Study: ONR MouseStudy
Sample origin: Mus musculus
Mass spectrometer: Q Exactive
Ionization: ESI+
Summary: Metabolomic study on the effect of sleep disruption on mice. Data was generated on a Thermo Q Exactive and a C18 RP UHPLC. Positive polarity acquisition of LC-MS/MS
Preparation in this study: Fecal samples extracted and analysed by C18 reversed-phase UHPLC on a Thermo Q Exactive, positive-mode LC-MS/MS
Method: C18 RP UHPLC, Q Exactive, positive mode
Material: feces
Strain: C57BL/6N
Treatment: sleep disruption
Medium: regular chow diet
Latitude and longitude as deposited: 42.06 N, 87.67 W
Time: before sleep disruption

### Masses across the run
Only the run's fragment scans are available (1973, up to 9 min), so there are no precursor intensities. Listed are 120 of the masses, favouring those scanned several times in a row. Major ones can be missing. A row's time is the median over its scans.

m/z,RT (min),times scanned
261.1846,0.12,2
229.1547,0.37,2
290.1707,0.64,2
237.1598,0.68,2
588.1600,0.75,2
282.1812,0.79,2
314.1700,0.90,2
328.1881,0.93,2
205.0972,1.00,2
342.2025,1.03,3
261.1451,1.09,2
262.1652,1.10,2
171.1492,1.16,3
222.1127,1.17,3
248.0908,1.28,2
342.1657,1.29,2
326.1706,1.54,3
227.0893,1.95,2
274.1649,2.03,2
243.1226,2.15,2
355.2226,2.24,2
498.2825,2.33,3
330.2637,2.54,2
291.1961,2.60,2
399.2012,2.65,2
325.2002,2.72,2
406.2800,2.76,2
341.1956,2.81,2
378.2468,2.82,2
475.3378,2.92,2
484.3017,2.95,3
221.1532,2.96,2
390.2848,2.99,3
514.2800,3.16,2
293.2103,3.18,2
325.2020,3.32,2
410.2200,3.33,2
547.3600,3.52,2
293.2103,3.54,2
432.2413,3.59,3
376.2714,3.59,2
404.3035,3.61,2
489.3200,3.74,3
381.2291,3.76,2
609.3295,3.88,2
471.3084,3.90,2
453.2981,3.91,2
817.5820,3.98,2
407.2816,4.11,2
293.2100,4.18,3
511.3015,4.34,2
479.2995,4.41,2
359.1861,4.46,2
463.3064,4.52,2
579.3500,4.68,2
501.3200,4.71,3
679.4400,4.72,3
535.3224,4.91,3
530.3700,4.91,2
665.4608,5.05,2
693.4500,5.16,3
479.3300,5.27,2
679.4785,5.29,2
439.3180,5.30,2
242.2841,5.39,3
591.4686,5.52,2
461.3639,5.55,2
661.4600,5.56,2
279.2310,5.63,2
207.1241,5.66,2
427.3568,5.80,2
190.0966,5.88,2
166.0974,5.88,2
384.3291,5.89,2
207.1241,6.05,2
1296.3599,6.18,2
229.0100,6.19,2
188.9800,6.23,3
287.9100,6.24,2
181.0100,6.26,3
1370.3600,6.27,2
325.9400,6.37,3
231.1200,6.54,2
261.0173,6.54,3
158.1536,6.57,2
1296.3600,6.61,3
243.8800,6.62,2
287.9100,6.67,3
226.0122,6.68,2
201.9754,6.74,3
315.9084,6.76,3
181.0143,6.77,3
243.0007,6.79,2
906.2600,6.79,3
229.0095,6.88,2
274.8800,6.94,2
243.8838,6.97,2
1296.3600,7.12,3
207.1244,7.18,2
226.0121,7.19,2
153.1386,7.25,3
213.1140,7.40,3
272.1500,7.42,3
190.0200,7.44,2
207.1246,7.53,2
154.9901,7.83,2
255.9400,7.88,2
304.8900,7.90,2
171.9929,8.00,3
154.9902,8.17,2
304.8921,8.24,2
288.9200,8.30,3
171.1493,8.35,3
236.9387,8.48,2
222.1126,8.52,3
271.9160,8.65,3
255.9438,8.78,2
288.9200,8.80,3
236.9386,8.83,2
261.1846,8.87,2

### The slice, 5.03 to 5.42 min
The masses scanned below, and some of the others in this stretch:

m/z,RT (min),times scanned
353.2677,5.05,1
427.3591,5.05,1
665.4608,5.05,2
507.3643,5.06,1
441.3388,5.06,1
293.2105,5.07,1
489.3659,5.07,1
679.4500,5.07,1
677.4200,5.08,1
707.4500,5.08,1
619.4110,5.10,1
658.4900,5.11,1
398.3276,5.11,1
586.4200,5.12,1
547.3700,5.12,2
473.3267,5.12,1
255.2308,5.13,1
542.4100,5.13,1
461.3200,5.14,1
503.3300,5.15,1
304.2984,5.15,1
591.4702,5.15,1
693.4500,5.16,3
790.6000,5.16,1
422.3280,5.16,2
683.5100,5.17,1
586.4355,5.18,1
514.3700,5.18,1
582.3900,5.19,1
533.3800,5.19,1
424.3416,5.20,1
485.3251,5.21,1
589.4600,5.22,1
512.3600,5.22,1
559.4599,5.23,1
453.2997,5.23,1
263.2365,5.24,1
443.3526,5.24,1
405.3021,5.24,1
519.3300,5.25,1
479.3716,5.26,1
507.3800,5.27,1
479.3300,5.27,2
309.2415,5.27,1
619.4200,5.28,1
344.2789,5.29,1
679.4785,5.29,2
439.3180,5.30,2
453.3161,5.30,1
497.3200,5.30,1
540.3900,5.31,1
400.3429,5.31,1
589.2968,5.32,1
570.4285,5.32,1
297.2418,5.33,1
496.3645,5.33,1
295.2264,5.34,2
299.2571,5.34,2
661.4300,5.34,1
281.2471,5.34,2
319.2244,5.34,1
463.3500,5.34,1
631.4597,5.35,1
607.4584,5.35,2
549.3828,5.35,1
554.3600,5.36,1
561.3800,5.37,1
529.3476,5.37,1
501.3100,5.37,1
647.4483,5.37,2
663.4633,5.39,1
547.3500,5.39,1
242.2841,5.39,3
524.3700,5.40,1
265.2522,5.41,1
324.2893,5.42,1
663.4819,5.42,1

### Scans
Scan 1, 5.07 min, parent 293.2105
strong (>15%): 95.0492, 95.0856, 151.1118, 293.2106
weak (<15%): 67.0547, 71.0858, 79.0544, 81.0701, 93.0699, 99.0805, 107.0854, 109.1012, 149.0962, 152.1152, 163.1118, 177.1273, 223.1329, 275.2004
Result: The ion is C18H29O3+. (p = 1.00).
Assigned peaks:
67.0547 = C5H7+
71.0858 = C5H11+
79.0544 = C6H7+
81.0701 = C6H9+
93.0699 = C7H9+
95.0492 = C6H7O+
95.0856 = C7H11+
99.0805 = C6H11O+
107.0854 = C8H11+
109.1012 = C8H13+
149.0962 = C10H13O+
151.1118 = C10H15O+
163.1118 = C11H15O+
177.1273 = C12H17O+
223.1329 = C13H19O3+ (C5H10 lost)
275.2004 = C18H27O2+ (H2O lost)
293.2106 = precursor

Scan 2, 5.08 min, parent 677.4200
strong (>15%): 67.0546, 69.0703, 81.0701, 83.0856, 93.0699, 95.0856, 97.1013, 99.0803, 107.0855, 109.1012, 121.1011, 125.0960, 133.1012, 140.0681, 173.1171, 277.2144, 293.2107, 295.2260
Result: Small ions: 109.1012 C8H13+, 107.0855 C8H11+, 97.1013 C7H13+, 95.0856 C7H11+, 93.0699 C7H9+, 83.0856 C6H11+, 81.0701 C6H9+, 69.0703 C5H9+, 67.0546 C5H7+.

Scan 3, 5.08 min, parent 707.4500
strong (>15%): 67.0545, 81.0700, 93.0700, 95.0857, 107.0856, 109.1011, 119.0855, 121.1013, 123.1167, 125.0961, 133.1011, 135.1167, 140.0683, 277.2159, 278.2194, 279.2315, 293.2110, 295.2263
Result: Small ions: 135.1167 C10H15+, 123.1167 C9H15+, 119.0855 C9H11+, 109.1011 C8H13+, 107.0856 C8H11+, 95.0857 C7H11+, 93.0700 C7H9+, 81.0700 C6H9+, 67.0545 C5H7+.

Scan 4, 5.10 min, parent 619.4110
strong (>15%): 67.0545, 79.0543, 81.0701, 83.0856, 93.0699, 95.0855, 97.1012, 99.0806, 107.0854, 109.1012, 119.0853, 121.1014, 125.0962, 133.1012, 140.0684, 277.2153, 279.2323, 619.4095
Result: Small ions: 119.0853 C9H11+, 109.1012 C8H13+, 107.0854 C8H11+, 97.1012 C7H13+, 95.0855 C7H11+, 93.0699 C7H9+, 83.0856 C6H11+, 81.0701 C6H9+, 79.0543 C6H7+, 67.0545 C5H7+.

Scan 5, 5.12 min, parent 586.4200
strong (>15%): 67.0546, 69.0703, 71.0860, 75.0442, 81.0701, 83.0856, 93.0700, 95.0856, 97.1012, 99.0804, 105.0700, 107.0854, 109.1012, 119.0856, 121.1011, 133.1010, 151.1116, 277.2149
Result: Small ions: 119.0856 C9H11+, 109.1012 C8H13+, 107.0854 C8H11+, 105.0700 C8H9+, 97.1012 C7H13+, 95.0856 C7H11+, 93.0700 C7H9+, 83.0856 C6H11+, 81.0701 C6H9+, 75.0442 C3H7O2+, 71.0860 C5H11+, 69.0703 C5H9+, 67.0546 C5H7+. Ranked ion formulas (unconfirmed): C32H61NO6P+, score 0.18.

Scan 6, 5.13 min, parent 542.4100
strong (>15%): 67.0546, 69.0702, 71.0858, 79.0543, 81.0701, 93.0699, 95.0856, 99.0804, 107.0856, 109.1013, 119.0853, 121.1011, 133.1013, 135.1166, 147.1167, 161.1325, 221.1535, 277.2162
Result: Small ions: 161.1325 C12H17+, 147.1167 C11H15+, 135.1166 C10H15+, 119.0853 C9H11+, 109.1013 C8H13+, 107.0856 C8H11+, 95.0856 C7H11+, 93.0699 C7H9+, 81.0701 C6H9+, 79.0543 C6H7+, 71.0858 C5H11+, 69.0702 C5H9+, 67.0546 C5H7+.

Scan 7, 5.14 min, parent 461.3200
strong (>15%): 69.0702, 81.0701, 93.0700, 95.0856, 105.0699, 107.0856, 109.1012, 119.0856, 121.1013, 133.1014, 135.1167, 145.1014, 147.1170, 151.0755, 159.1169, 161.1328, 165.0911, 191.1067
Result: Small ions: 161.1328 C12H17+, 159.1169 C12H15+, 147.1170 C11H15+, 145.1014 C11H13+, 135.1167 C10H15+, 119.0856 C9H11+, 109.1012 C8H13+, 107.0856 C8H11+, 105.0699 C8H9+, 95.0856 C7H11+, 93.0700 C7H9+, 81.0701 C6H9+, 69.0702 C5H9+. Ranked ion formulas (unconfirmed): C23H45N2O7+, score 0.11.

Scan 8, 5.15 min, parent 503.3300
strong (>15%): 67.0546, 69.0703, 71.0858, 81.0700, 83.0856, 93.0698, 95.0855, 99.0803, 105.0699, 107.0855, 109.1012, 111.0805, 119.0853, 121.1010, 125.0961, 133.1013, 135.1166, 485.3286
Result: Small ions: 135.1166 C10H15+, 119.0853 C9H11+, 109.1012 C8H13+, 107.0855 C8H11+, 105.0699 C8H9+, 95.0855 C7H11+, 93.0698 C7H9+, 83.0856 C6H11+, 81.0700 C6H9+, 71.0858 C5H11+, 69.0703 C5H9+, 67.0546 C5H7+. Ranked ion formulas (unconfirmed): C29H47N2O3S+, score 0.16; C37H43O+, score 0.10.

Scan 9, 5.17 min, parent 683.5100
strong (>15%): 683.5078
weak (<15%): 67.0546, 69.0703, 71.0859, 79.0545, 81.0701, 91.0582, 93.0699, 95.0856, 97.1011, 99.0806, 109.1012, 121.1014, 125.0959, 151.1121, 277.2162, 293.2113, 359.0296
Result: Small ions: 151.1121 C10H15O+, 109.1012 C8H13+, 97.1011 C7H13+, 95.0856 C7H11+, 93.0699 C7H9+, 81.0701 C6H9+, 79.0545 C6H7+, 71.0859 C5H11+, 69.0703 C5H9+, 67.0546 C5H7+.

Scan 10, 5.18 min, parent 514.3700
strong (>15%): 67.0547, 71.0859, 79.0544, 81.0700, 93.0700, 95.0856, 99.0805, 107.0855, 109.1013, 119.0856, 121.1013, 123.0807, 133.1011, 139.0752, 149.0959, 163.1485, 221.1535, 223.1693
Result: Small ions: 163.1485 C12H19+, 123.0807 C8H11O+, 119.0856 C9H11+, 109.1013 C8H13+, 107.0855 C8H11+, 95.0856 C7H11+, 93.0700 C7H9+, 81.0700 C6H9+, 79.0544 C6H7+, 71.0859 C5H11+, 67.0547 C5H7+. Ranked ion formulas (unconfirmed): C35H48NO2+, score 0.17; C28H52NO7+, score 0.09.

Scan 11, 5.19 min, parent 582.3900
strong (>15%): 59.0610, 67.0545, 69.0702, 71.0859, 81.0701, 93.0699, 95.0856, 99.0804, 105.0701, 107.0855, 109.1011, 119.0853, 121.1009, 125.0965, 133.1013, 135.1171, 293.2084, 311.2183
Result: Small ions: 135.1171 C10H15+, 125.0965 C8H13O+, 119.0853 C9H11+, 109.1011 C8H13+, 107.0855 C8H11+, 105.0701 C8H9+, 95.0856 C7H11+, 93.0699 C7H9+, 81.0701 C6H9+, 71.0859 C5H11+, 69.0702 C5H9+, 67.0545 C5H7+, 59.0610 C2H7N2+.

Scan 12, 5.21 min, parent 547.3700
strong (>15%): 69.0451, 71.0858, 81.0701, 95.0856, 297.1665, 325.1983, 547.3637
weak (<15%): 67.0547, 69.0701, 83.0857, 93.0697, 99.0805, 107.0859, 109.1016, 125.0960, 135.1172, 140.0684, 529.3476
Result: Small ions: 135.1172 C10H15+, 109.1016 C8H13+, 107.0859 C8H11+, 95.0856 C7H11+, 93.0697 C7H9+, 83.0857 C6H11+, 81.0701 C6H9+, 71.0858 C5H11+, 69.0701 C5H9+, 69.0451 C3H5N2+, 67.0547 C5H7+.

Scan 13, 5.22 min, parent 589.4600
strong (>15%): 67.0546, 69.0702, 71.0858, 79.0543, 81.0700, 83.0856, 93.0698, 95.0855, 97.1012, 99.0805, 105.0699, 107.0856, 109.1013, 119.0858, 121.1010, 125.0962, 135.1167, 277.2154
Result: Small ions: 135.1167 C10H15+, 119.0858 C9H11+, 109.1013 C8H13+, 107.0856 C8H11+, 105.0699 C8H9+, 97.1012 C7H13+, 95.0855 C7H11+, 93.0698 C7H9+, 83.0856 C6H11+, 81.0700 C6H9+, 79.0543 C6H7+, 71.0858 C5H11+, 69.0702 C5H9+, 67.0546 C5H7+. Ranked ion formulas (unconfirmed): C40H61O3+, score 0.46; C33H66O6P+, score 0.20.

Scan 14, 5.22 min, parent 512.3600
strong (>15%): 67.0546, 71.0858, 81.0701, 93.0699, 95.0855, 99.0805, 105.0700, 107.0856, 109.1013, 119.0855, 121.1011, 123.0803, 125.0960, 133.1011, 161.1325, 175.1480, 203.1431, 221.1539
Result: Small ions: 161.1325 C12H17+, 119.0855 C9H11+, 109.1013 C8H13+, 107.0856 C8H11+, 105.0700 C8H9+, 95.0855 C7H11+, 93.0699 C7H9+, 81.0701 C6H9+, 71.0858 C5H11+, 67.0546 C5H7+. Ranked ion formulas (unconfirmed): C28H50NO7+, score 0.20.

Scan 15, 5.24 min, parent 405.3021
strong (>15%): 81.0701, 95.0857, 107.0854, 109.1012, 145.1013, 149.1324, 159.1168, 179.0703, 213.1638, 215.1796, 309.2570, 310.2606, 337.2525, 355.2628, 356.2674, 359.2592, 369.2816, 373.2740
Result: Level 3: C25H40O4 | [M+H]+ | methyl (3alpha)-3-hydroxy-12-oxocholan-24-oate or isomer | COC(=O)CCC(C)C1CCC2C3CCC4CC(O)CCC4(C)C3CC(=O)C12C. Compound class: Lipids and lipid-like molecules > Steroids and steroid derivatives.
Assigned peaks:
81.0701 = C6H9+
95.0857 = C7H11+
107.0854 = C8H11+
109.1012 = C8H13+
145.1013 = C11H13+
149.1324 = C11H17+
159.1168 = C12H15+
213.1638 = C16H21+
215.1796 = C16H23+
309.2570 = C23H33+
337.2525 = C24H33O+
355.2628 = C24H35O2+
373.2740 = C24H37O3+ (CH4O lost)

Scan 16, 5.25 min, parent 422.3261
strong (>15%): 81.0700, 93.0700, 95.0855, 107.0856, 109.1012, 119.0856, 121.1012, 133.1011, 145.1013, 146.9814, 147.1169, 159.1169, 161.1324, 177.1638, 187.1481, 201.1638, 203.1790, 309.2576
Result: Comes out with scan 15, and together they fit one molecule, C25H40O4, as [M+H]+ there and [M+NH4]+ here. So this ion is probably C25H44NO4+.
Assigned peaks:
81.0700 = C6H9+
93.0700 = C7H9+
95.0855 = C7H11+
107.0856 = C8H11+
109.1012 = C8H13+
119.0856 = C9H11+
145.1013 = C11H13+
147.1169 = C11H15+
159.1169 = C12H15+
161.1324 = C12H17+
177.1638 = C13H21+
187.1481 = C14H19+
201.1638 = C15H21+
309.2576 = C23H33+

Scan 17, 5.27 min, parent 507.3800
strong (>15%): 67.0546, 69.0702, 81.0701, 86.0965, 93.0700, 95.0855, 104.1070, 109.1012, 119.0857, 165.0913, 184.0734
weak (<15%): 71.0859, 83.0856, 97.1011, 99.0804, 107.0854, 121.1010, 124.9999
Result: Small ions: 119.0857 C9H11+, 109.1012 C8H13+, 107.0854 C8H11+, 104.1070 C5H14NO+, 97.1011 C7H13+, 95.0855 C7H11+, 93.0700 C7H9+, 86.0965 C5H12N+, 83.0856 C6H11+, 81.0701 C6H9+, 71.0859 C5H11+, 69.0702 C5H9+, 67.0546 C5H7+. Possible markers: 104.1070 (choline). Ranked ion formulas (unconfirmed): C29H51N2O5+, score 0.30.

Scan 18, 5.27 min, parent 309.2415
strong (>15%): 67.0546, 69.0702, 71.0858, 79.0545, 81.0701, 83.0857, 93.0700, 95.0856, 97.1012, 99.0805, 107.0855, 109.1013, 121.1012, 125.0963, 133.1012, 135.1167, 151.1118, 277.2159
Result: The ion is C19H33O3+. (p = 1.00). Likely class: Fatty Acyls.
Assigned peaks:
67.0546 = C5H7+
69.0702 = C5H9+
71.0858 = C5H11+
79.0545 = C6H7+
81.0701 = C6H9+
83.0857 = C6H11+
93.0700 = C7H9+
95.0856 = C7H11+
97.1012 = C7H13+
99.0805 = C6H11O+
107.0855 = C8H11+
109.1013 = C8H13+
125.0963 = C8H13O+
135.1167 = C10H15+
151.1118 = C10H15O+
277.2159 = C18H29O2+ (CH4O lost)

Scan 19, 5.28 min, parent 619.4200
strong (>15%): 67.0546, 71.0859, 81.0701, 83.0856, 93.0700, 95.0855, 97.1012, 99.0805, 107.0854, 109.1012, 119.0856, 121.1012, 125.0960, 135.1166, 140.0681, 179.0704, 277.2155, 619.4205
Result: The ion is C36H59O8+. (p = 0.92).
Assigned peaks:
67.0546 = C5H7+
71.0859 = C5H11+
81.0701 = C6H9+
83.0856 = C6H11+
93.0700 = C7H9+
95.0855 = C7H11+
97.1012 = C7H13+
99.0805 = C6H11O+
107.0854 = C8H11+
109.1012 = C8H13+
119.0856 = C9H11+
125.0960 = C8H13O+
135.1166 = C10H15+
179.0704 = C10H11O3+
277.2155 = C18H29O2+
619.4205 = precursor

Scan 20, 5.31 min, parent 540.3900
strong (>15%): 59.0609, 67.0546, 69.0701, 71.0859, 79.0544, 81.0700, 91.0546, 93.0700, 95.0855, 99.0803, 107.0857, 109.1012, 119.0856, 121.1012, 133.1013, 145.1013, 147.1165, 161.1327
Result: C30H54NO7+; most likely C30H50O7 as [M+NH4]+. No structure assigned. (p = 0.91).
Assigned peaks:
67.0546 = C5H7+
69.0701 = C5H9+
71.0859 = C5H11+
79.0544 = C6H7+
81.0700 = C6H9+
91.0546 = C7H7+
93.0700 = C7H9+
95.0855 = C7H11+
99.0803 = C6H11O+
107.0857 = C8H11+
109.1012 = C8H13+
119.0856 = C9H11+
145.1013 = C11H13+
147.1165 = C11H15+
161.1327 = C12H17+

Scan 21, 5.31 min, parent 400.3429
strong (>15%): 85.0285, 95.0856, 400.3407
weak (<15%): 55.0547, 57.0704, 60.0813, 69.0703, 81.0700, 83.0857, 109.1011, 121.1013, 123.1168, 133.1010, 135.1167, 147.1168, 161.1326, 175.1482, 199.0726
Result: acylcarnitine; CAR 16:0; C23H45NO4; [M+H]+.
Assigned peaks:
55.0547 = C4H7+
57.0704 = C4H9+
60.0813 = C3H10N+
69.0703 = C5H9+
81.0700 = C6H9+
83.0857 = C6H11+
85.0285 = C4H5O2+
95.0856 = C7H11+
109.1011 = C8H13+
123.1168 = C9H15+
135.1167 = C10H15+
147.1168 = C11H15+
161.1326 = C12H17+
175.1482 = C13H19+
400.3407 = precursor

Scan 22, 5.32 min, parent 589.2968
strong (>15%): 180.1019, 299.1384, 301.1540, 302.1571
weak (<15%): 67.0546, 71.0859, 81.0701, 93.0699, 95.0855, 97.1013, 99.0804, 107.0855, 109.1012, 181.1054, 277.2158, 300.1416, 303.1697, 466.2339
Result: Small ions: 107.0855 C8H11+, 95.0855 C7H11+, 81.0701 C6H9+, 71.0859 C5H11+, 67.0546 C5H7+.

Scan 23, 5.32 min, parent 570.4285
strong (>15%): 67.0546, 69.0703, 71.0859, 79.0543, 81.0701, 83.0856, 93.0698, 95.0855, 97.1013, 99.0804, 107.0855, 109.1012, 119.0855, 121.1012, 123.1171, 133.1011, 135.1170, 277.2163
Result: Small ions: 135.1170 C10H15+, 123.1171 C9H15+, 119.0855 C9H11+, 109.1012 C8H13+, 107.0855 C8H11+, 97.1013 C7H13+, 95.0855 C7H11+, 93.0698 C7H9+, 83.0856 C6H11+, 81.0701 C6H9+, 79.0543 C6H7+, 71.0859 C5H11+, 69.0703 C5H9+, 67.0546 C5H7+. Ranked ion formulas (unconfirmed): C39H56NO2+, score 0.30.

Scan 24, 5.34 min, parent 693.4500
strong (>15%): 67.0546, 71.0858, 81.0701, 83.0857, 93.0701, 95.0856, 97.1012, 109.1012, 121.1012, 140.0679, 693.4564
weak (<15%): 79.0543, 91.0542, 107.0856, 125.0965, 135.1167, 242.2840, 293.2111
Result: Small ions: 135.1167 C10H15+, 125.0965 C8H13O+, 109.1012 C8H13+, 107.0856 C8H11+, 97.1012 C7H13+, 95.0856 C7H11+, 93.0701 C7H9+, 91.0542 C7H7+, 83.0857 C6H11+, 81.0701 C6H9+, 79.0543 C6H7+, 71.0858 C5H11+, 67.0546 C5H7+. Possible markers: 91.0542 (benzyl or tropylium).

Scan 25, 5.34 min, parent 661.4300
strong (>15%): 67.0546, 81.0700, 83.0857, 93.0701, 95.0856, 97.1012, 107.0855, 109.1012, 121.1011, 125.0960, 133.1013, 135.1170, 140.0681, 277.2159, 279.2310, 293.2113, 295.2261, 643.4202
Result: Ion formula probably C38H61O9+. (p = 0.77).
Assigned peaks:
67.0546 = C5H7+
81.0700 = C6H9+
83.0857 = C6H11+
93.0701 = C7H9+
95.0856 = C7H11+
97.1012 = C7H13+
107.0855 = C8H11+
109.1012 = C8H13+
125.0960 = C8H13O+
135.1170 = C10H15+
277.2159 = C18H29O2+
279.2310 = C18H31O2+
293.2113 = C18H29O3+
295.2261 = C18H31O3+
643.4202 = C38H59O8+ (H2O lost)

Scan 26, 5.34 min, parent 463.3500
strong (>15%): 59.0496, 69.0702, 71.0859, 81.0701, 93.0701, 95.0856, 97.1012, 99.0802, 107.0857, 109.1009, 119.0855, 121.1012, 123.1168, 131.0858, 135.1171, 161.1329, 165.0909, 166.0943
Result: Small ions: 161.1329 C12H17+, 135.1171 C10H15+, 131.0858 C10H11+, 123.1168 C9H15+, 119.0855 C9H11+, 109.1009 C8H13+, 107.0857 C8H11+, 97.1012 C7H13+, 95.0856 C7H11+, 93.0701 C7H9+, 81.0701 C6H9+, 71.0859 C5H11+, 69.0702 C5H9+, 59.0496 C3H7O+. Ranked ion formulas (unconfirmed): C27H47N2O4+, score 0.18.

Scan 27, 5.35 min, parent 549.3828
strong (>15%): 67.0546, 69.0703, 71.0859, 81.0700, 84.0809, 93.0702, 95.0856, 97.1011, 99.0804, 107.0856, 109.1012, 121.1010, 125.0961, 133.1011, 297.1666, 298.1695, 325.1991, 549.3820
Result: Small ions: 109.1012 C8H13+, 107.0856 C8H11+, 97.1011 C7H13+, 95.0856 C7H11+, 93.0702 C7H9+, 84.0809 C5H10N+, 81.0700 C6H9+, 71.0859 C5H11+, 69.0703 C5H9+, 67.0546 C5H7+. Possible markers: 84.0809 (lysine or pipecolate immonium).

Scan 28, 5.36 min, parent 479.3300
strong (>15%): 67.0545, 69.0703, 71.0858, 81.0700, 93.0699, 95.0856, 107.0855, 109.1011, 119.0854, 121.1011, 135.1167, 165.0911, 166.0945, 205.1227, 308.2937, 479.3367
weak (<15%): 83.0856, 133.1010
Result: Small ions: 135.1167 C10H15+, 119.0854 C9H11+, 109.1011 C8H13+, 107.0855 C8H11+, 95.0856 C7H11+, 93.0699 C7H9+, 83.0856 C6H11+, 81.0700 C6H9+, 71.0858 C5H11+, 69.0703 C5H9+, 67.0545 C5H7+. Ranked ion formulas (unconfirmed): C27H47N2O3S+, score 0.34.

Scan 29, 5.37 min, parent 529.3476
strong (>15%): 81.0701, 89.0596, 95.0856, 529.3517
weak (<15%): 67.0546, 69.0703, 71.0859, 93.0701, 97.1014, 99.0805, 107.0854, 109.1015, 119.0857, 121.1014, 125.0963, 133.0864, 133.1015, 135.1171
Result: Ion formula probably C30H50NaO6+. Another ion of the same compound would help confirm this. (p = 0.66).
Assigned peaks:
67.0546 = C5H7+
69.0703 = C5H9+
71.0859 = C5H11+
81.0701 = C6H9+
93.0701 = C7H9+
95.0856 = C7H11+
97.1014 = C7H13+
99.0805 = C6H11O+
107.0854 = C8H11+
109.1015 = C8H13+
119.0857 = C9H11+
125.0963 = C8H13O+
135.1171 = C10H15+
529.3517 = precursor

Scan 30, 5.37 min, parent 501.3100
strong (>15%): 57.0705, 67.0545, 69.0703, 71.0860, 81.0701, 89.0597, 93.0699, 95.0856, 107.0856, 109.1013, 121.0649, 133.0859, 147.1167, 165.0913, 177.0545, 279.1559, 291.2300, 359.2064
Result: Small ions: 147.1167 C11H15+, 109.1013 C8H13+, 107.0856 C8H11+, 95.0856 C7H11+, 93.0699 C7H9+, 89.0597 C4H9O2+, 81.0701 C6H9+, 71.0860 C5H11+, 69.0703 C5H9+, 67.0545 C5H7+, 57.0705 C4H9+. Possible markers: 89.0597 (polyethylene glycol unit).

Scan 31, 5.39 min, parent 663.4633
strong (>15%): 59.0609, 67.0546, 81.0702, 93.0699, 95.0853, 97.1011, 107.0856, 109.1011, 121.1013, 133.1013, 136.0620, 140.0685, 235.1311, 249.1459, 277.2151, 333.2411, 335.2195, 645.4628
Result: Ion formula probably C33H68NaO11+. Another ion of the same compound would help confirm this. (p = 0.68).
Assigned peaks:
67.0546 = C5H7+
81.0702 = C6H9+
93.0699 = C7H9+
95.0853 = C7H11+
97.1011 = C7H13+
107.0856 = C8H11+
109.1011 = C8H13+

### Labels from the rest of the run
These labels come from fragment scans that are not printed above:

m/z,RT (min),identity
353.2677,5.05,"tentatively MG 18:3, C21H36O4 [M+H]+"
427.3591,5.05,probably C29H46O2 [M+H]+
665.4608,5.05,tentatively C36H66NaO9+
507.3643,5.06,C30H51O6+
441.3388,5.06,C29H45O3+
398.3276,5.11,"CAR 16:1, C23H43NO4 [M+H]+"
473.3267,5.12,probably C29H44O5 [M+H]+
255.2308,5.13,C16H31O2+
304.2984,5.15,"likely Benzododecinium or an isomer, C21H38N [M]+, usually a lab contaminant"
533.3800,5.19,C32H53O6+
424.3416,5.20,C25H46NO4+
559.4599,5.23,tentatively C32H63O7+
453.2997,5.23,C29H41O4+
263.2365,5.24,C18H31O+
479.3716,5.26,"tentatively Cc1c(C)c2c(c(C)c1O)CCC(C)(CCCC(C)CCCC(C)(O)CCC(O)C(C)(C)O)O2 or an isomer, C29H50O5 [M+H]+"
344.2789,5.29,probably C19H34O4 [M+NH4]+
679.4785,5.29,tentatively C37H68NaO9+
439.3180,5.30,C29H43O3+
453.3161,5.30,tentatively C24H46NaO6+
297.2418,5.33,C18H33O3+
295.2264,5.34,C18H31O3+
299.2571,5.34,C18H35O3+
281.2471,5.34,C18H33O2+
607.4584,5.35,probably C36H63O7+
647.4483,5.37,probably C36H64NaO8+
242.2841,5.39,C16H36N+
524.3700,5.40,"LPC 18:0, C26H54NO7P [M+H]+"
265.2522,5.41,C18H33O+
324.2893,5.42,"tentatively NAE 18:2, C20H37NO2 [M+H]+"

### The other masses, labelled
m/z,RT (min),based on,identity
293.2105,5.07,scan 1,C18H29O3+
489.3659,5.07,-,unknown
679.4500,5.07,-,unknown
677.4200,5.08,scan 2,unknown
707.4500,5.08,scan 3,unknown
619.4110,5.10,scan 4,unknown
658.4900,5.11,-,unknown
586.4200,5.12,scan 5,unknown
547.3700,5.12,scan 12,unknown
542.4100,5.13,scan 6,unknown
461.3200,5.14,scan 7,unknown
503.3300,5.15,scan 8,unknown
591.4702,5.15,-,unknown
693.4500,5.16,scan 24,unknown
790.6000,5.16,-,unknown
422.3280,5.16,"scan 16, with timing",probably [M+NH4]+ of the molecule that gives 405.3021 (C25H40O4)
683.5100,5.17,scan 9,unknown
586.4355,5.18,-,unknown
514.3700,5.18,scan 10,unknown
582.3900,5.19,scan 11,unknown
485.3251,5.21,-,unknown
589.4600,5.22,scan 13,unknown
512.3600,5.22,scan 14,unknown
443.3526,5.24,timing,probably [M+H-2H2O]+ of the molecule that gives 479.3716 (C29H50O5)
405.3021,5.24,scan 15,"tentatively methyl (3alpha)-3-hydroxy-12-oxocholan-24-oate or an isomer, C25H40O4 [M+H]+"
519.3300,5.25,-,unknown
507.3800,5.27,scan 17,unknown
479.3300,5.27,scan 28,unknown
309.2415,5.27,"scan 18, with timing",probably [M+H-H2O]+ of the molecule that gives 344.2789 (C19H34O4)
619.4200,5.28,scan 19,C36H59O8+
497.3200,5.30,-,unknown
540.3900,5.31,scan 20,probably C30H50O7 [M+NH4]+
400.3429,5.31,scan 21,"CAR 16:0, C23H45NO4 [M+H]+"
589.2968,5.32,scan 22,unknown
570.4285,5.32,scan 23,unknown
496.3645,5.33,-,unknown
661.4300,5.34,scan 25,tentatively C38H61O9+
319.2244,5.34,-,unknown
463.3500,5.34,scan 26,unknown
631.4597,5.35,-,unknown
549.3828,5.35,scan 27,unknown
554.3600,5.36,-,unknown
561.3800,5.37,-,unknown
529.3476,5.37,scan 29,tentatively C30H50NaO6+
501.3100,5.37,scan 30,unknown
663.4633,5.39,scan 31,tentatively C33H68NaO11+
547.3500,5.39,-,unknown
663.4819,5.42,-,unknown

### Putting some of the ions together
- At 5.24 min, 2 masses probably come from one molecule, tentatively methyl (3alpha)-3-hydroxy-12-oxocholan-24-oate or an isomer (C25H40O4): 405.3021 [M+H]+ and 422.3280 [M+NH4]+.
- At 5.26 min, 2 masses probably come from one molecule, tentatively Cc1c(C)c2c(c(C)c1O)CCC(C)(CCCC(C)CCCC(C)(O)CCC(O)C(C)(C)O)O2 or an isomer (C29H50O5): 479.3716 [M+H]+ and 443.3526 [M+H-2H2O]+.
- At 5.29 min, 2 masses probably come from one molecule, C19H34O4: 344.2789 [M+NH4]+ and 309.2415 [M+H-H2O]+.